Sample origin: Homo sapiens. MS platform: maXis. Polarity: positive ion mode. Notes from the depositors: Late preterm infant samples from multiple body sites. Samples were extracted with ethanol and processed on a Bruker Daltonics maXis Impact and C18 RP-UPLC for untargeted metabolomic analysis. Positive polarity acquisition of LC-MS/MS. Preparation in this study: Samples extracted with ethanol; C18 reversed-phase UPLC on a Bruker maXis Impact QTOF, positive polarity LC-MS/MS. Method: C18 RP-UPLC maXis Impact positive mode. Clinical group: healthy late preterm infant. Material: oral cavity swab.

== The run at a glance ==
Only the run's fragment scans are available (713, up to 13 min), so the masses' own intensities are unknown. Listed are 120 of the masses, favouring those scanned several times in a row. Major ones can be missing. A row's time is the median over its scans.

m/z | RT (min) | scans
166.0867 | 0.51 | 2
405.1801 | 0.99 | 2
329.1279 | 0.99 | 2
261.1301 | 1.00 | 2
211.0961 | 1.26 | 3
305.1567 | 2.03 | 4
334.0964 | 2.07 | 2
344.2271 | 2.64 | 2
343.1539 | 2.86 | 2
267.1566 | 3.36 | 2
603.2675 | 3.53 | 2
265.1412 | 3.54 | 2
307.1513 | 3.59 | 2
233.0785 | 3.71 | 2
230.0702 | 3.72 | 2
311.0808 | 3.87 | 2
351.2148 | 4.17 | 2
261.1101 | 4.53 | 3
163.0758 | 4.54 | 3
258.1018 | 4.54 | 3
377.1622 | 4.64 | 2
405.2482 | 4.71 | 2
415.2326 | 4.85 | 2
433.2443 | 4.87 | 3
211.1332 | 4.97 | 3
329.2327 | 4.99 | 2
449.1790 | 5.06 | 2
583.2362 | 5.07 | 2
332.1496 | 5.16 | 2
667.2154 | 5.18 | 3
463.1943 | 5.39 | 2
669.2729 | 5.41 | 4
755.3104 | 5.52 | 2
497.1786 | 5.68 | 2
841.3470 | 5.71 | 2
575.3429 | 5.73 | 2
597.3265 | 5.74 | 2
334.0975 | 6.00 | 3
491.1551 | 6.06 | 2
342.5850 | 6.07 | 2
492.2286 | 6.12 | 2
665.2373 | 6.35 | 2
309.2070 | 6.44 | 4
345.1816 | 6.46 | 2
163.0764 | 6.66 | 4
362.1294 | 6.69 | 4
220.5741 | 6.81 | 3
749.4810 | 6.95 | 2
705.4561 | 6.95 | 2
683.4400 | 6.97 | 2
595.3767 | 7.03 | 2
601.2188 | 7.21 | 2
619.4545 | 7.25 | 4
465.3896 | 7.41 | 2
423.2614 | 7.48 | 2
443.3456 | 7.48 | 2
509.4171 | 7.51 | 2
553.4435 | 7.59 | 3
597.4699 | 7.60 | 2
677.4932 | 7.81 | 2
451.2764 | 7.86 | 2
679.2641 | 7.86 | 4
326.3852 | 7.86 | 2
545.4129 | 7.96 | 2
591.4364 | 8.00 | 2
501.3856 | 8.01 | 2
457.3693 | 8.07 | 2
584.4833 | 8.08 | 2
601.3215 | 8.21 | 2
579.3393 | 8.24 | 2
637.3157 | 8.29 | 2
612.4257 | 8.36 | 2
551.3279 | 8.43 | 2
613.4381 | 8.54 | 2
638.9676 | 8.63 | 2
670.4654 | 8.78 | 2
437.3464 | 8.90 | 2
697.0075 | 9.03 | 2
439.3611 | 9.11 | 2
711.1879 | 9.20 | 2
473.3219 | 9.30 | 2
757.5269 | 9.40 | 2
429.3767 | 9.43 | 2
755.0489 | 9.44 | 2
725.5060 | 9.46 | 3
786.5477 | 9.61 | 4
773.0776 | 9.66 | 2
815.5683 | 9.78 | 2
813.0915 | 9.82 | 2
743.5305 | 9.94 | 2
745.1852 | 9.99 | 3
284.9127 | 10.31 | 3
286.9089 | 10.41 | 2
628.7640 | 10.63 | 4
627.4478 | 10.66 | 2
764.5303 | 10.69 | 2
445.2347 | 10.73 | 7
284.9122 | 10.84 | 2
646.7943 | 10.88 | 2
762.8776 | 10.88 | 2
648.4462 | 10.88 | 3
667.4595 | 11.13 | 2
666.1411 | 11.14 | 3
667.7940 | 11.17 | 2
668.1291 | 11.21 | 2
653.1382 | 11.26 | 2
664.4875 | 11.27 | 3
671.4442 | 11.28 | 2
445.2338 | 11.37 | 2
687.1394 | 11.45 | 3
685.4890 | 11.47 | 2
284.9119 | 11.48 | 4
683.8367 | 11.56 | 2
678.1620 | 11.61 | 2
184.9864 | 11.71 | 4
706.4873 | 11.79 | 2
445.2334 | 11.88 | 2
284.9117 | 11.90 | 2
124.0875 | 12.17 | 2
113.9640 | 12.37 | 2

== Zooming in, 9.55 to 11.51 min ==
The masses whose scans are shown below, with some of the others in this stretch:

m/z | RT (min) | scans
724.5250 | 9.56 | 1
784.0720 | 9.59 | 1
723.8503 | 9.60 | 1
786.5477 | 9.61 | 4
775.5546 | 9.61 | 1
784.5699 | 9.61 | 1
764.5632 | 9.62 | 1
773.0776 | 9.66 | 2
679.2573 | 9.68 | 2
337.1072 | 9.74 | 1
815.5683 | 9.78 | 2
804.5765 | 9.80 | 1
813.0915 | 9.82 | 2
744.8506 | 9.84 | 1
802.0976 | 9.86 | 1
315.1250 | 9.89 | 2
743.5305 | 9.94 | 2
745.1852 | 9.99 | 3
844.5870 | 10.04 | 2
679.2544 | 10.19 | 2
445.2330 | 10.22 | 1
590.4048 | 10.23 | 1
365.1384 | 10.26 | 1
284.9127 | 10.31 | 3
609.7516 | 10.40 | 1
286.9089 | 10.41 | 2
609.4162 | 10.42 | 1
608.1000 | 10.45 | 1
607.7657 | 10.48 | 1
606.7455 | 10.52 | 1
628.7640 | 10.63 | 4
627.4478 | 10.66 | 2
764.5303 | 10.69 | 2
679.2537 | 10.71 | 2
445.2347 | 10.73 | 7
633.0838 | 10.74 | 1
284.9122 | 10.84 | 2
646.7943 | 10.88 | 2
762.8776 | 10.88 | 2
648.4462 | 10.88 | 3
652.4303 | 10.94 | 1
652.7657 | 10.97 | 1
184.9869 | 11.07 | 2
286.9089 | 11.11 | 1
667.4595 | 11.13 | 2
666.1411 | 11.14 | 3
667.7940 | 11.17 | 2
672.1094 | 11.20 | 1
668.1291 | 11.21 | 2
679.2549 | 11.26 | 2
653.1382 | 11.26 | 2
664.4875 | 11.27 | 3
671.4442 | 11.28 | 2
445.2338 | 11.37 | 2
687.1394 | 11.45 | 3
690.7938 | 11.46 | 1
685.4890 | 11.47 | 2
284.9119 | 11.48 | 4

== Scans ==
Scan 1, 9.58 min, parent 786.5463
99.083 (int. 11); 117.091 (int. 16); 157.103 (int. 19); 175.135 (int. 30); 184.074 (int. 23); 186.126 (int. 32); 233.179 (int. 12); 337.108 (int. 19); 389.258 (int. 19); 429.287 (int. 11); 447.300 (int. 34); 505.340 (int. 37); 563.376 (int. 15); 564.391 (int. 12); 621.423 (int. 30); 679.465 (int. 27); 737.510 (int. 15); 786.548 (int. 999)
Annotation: A weak lead: PC O-36:6, C44H78NO7P, [M+Na]+. Another ion of the same compound would help confirm this.

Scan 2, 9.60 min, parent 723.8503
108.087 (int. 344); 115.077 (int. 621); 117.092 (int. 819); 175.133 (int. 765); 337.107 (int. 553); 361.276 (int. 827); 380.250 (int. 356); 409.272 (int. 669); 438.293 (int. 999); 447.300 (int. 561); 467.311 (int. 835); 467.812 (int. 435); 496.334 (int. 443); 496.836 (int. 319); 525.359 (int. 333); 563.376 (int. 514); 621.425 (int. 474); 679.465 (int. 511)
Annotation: Not annotated.

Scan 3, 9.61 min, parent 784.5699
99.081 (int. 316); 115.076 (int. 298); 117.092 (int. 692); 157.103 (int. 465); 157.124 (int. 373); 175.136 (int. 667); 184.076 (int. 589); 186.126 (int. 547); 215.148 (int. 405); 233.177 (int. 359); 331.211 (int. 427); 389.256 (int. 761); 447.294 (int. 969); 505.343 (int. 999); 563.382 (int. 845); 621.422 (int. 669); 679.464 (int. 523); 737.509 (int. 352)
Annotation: Small ions: 157.124 C9H17O2+.

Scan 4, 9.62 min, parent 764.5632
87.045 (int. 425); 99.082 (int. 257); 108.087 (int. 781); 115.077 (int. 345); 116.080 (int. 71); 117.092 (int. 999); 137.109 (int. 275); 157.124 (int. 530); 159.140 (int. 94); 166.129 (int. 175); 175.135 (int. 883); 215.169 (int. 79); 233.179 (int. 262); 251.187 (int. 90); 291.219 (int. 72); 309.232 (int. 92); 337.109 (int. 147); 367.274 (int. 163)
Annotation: Appears at about the same time as scan 1, and together they fit one molecule, C44H78NO7P, as [M+Na]+ there and [M+H]+ here. Probably PC O-36:6, C44H78NO7P, as [M+H]+. This scan alone may not settle the call.

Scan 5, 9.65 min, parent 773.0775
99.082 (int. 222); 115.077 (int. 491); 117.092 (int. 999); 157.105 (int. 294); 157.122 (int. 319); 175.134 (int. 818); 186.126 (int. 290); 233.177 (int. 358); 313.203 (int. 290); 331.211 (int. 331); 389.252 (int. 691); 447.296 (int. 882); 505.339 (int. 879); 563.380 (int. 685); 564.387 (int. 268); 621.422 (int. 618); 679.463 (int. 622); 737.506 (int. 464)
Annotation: Small ions: 115.077 C6H11O2+.

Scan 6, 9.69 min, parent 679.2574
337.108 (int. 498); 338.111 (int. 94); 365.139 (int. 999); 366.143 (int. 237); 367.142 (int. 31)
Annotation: Formula candidates: C33H43O15+, score 0.36; C31H44NaO15+, score 0.11.

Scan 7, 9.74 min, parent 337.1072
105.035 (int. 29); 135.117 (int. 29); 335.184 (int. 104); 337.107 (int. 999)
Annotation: Best ion formula, uncertain: C18H18NaO5+. This scan alone may not settle the call.

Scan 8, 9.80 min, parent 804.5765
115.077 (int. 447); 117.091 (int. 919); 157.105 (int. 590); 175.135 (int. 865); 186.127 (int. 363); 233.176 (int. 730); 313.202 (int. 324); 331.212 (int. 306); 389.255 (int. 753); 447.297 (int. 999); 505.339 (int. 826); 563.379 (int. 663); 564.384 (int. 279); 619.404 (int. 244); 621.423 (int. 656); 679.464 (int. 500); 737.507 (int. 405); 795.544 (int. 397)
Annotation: Small ions: 115.077 C6H11O2+.

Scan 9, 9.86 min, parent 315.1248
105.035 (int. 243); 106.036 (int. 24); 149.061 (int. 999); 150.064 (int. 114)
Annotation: [M+H]+ of C18H18O5; probably Diethylene glycol dibenzoate, O=C(OCCOCCOC(=O)c1ccccc1)c1ccccc1 or a near isomer.
Structure candidates for C18H18O5 [M+H]+, most likely first: Diethylene glycol dibenzoate, O=C(OCCOCCOC(=O)c1ccccc1)c1ccccc1, p=0.45 | other, p=0.55

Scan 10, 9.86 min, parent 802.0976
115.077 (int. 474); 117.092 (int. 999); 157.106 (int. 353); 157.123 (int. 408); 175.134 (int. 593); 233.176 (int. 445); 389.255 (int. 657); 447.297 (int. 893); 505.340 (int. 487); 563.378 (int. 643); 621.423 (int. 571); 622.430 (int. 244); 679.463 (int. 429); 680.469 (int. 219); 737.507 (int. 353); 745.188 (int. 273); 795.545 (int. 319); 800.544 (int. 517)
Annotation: Unknown.

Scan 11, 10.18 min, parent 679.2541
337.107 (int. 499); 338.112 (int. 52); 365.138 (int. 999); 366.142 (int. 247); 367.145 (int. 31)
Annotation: Formula candidates: C40H39O10+, score 0.15.

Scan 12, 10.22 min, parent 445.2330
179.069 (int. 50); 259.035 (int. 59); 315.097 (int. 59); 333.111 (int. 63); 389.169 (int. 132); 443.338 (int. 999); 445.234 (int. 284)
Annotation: Mass differences fit C4H8 to 389.169. Best ion formula, uncertain: C20H39NaO7P+. Some main peaks are unassigned, so the spectrum may be mixed.

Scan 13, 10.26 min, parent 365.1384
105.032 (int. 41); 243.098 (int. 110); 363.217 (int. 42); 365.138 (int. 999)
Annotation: Best ion formula, uncertain: C20H22NaO5+. This scan alone may not settle the call.

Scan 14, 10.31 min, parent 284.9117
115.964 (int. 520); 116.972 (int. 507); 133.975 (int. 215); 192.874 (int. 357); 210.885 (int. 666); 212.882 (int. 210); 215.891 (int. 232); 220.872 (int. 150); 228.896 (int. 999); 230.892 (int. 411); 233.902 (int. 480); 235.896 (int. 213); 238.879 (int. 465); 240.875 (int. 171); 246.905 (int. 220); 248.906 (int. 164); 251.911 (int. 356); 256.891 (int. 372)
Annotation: Likely inorganic or metal-containing ion.

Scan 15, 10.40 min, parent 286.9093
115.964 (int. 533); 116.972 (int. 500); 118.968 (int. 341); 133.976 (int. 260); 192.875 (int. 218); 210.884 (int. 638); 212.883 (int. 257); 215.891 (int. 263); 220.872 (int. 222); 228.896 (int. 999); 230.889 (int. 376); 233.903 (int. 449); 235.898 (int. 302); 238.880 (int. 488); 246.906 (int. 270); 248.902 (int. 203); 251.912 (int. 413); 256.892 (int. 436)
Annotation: Likely inorganic or metal-containing ion.

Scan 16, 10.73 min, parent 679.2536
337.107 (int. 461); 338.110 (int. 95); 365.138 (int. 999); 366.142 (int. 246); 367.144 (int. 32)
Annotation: Formula candidates: C40H39O10+, score 0.16.

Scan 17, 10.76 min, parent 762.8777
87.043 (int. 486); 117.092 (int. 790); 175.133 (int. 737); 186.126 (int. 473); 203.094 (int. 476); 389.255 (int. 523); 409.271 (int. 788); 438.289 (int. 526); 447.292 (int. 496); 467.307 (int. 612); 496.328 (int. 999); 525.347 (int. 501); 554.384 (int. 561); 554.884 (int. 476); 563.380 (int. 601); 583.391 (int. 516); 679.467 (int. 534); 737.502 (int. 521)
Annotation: Small ions: 87.043 C4H7O2+.

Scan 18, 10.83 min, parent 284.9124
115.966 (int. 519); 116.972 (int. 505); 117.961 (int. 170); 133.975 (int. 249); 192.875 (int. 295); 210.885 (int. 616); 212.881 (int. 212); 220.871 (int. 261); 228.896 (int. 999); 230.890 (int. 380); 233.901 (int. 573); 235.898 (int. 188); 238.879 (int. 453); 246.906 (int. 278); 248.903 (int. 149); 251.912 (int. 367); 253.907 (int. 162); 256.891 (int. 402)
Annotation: Likely inorganic or metal-containing ion.

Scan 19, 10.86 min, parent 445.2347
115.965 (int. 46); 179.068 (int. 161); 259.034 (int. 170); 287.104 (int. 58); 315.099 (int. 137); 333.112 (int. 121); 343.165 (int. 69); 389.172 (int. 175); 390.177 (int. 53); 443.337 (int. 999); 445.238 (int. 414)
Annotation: Mass differences fit C4H8 to 389.172. Best ion formula, uncertain: C20H39NaO7P+.

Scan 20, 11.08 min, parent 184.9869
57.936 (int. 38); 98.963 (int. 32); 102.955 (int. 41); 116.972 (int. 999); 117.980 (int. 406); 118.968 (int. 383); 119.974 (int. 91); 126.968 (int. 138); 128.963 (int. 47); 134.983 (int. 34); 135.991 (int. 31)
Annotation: Likely inorganic or metal-containing ion.

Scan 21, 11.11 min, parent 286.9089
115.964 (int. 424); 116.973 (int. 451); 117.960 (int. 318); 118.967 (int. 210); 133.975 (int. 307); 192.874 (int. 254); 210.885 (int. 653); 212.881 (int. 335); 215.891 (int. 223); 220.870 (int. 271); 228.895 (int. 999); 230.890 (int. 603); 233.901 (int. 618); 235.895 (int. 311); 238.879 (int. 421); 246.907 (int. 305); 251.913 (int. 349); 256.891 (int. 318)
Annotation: Likely inorganic or metal-containing ion.

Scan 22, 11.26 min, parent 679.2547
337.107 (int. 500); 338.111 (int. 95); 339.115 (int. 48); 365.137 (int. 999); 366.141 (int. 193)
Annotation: Formula candidates: C40H39O10+, score 0.15.

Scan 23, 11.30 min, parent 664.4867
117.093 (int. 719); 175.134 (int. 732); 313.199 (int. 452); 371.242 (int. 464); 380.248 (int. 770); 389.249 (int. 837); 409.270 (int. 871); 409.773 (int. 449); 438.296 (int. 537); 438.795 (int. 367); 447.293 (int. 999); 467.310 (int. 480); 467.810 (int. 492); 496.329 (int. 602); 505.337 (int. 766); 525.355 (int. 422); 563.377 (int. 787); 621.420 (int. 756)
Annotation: Small ions: 117.093 C6H13O2+.

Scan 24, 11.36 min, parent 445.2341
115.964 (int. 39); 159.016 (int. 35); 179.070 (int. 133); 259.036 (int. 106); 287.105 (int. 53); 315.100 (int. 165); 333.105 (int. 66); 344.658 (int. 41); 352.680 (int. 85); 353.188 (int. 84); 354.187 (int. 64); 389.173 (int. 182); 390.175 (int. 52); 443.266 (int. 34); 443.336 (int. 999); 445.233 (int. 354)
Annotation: Mass differences fit C4H8 to 389.173. Best ion formula, uncertain: C20H39NaO7P+.

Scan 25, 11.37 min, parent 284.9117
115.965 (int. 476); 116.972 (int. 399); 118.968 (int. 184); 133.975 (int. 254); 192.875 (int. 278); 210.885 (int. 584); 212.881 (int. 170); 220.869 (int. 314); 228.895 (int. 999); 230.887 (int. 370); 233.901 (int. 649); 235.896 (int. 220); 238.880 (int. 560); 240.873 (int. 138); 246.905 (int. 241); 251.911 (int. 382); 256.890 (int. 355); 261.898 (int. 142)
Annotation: Likely inorganic or metal-containing ion.

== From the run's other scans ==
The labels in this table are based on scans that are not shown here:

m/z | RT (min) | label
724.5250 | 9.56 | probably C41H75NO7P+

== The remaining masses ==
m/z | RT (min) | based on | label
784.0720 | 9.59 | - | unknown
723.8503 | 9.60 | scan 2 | unknown
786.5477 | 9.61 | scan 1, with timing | probably [M+Na]+ of the molecule that gives 764.5632 (likely PC O-36:6)
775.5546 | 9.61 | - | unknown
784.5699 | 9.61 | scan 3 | unknown
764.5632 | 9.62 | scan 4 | likely PC O-36:6, C44H78NO7P [M+H]+
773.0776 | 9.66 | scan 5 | unknown
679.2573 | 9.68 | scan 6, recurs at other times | unknown (perhaps background, or a peak's tail)
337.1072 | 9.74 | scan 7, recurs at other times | tentatively C18H18NaO5+ (perhaps background, or a peak's tail)
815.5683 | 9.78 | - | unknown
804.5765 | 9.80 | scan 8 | unknown
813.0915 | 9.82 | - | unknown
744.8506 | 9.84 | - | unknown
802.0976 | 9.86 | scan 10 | unknown
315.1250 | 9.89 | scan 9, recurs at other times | likely Diethylene glycol dibenzoate or an isomer, C18H18O5 [M+H]+, usually a lab contaminant (perhaps background, or a peak's tail)
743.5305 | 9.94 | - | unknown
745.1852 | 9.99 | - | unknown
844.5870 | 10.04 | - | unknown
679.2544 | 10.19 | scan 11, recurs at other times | unknown (perhaps background, or a peak's tail)
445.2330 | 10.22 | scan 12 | tentatively C20H39NaO7P+ (the spectrum may be mixed)
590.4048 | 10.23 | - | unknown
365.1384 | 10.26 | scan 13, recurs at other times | tentatively C20H22NaO5+ (perhaps background, or a peak's tail)
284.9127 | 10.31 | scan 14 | probably an inorganic or metal-containing ion
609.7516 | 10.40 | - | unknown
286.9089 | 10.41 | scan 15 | probably an inorganic or metal-containing ion
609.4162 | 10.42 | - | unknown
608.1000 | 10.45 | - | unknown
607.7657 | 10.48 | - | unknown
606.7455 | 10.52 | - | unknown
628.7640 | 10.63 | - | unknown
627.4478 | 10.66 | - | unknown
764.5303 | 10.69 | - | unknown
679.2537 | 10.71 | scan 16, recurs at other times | unknown (perhaps background, or a peak's tail)
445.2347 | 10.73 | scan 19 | tentatively C20H39NaO7P+
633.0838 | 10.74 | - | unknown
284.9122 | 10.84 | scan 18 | probably an inorganic or metal-containing ion
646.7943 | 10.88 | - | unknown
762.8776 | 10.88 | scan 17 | unknown
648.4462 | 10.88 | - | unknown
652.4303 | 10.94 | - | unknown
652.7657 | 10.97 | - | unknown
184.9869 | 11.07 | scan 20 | probably an inorganic or metal-containing ion
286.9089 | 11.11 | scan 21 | probably an inorganic or metal-containing ion
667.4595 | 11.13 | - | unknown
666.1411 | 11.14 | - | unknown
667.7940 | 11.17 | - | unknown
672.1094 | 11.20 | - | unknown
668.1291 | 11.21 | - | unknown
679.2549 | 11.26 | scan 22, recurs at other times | unknown (perhaps background, or a peak's tail)
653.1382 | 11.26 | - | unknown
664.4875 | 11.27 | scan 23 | unknown
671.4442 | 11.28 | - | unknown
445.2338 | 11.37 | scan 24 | tentatively C20H39NaO7P+
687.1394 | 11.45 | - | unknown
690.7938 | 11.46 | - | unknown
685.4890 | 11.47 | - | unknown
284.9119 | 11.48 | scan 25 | probably an inorganic or metal-containing ion

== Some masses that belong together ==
- At 9.62 min, 2 masses probably come from one molecule, likely PC O-36:6 (C44H78NO7P): 764.5632 [M+H]+ and 786.5477 [M+Na]+.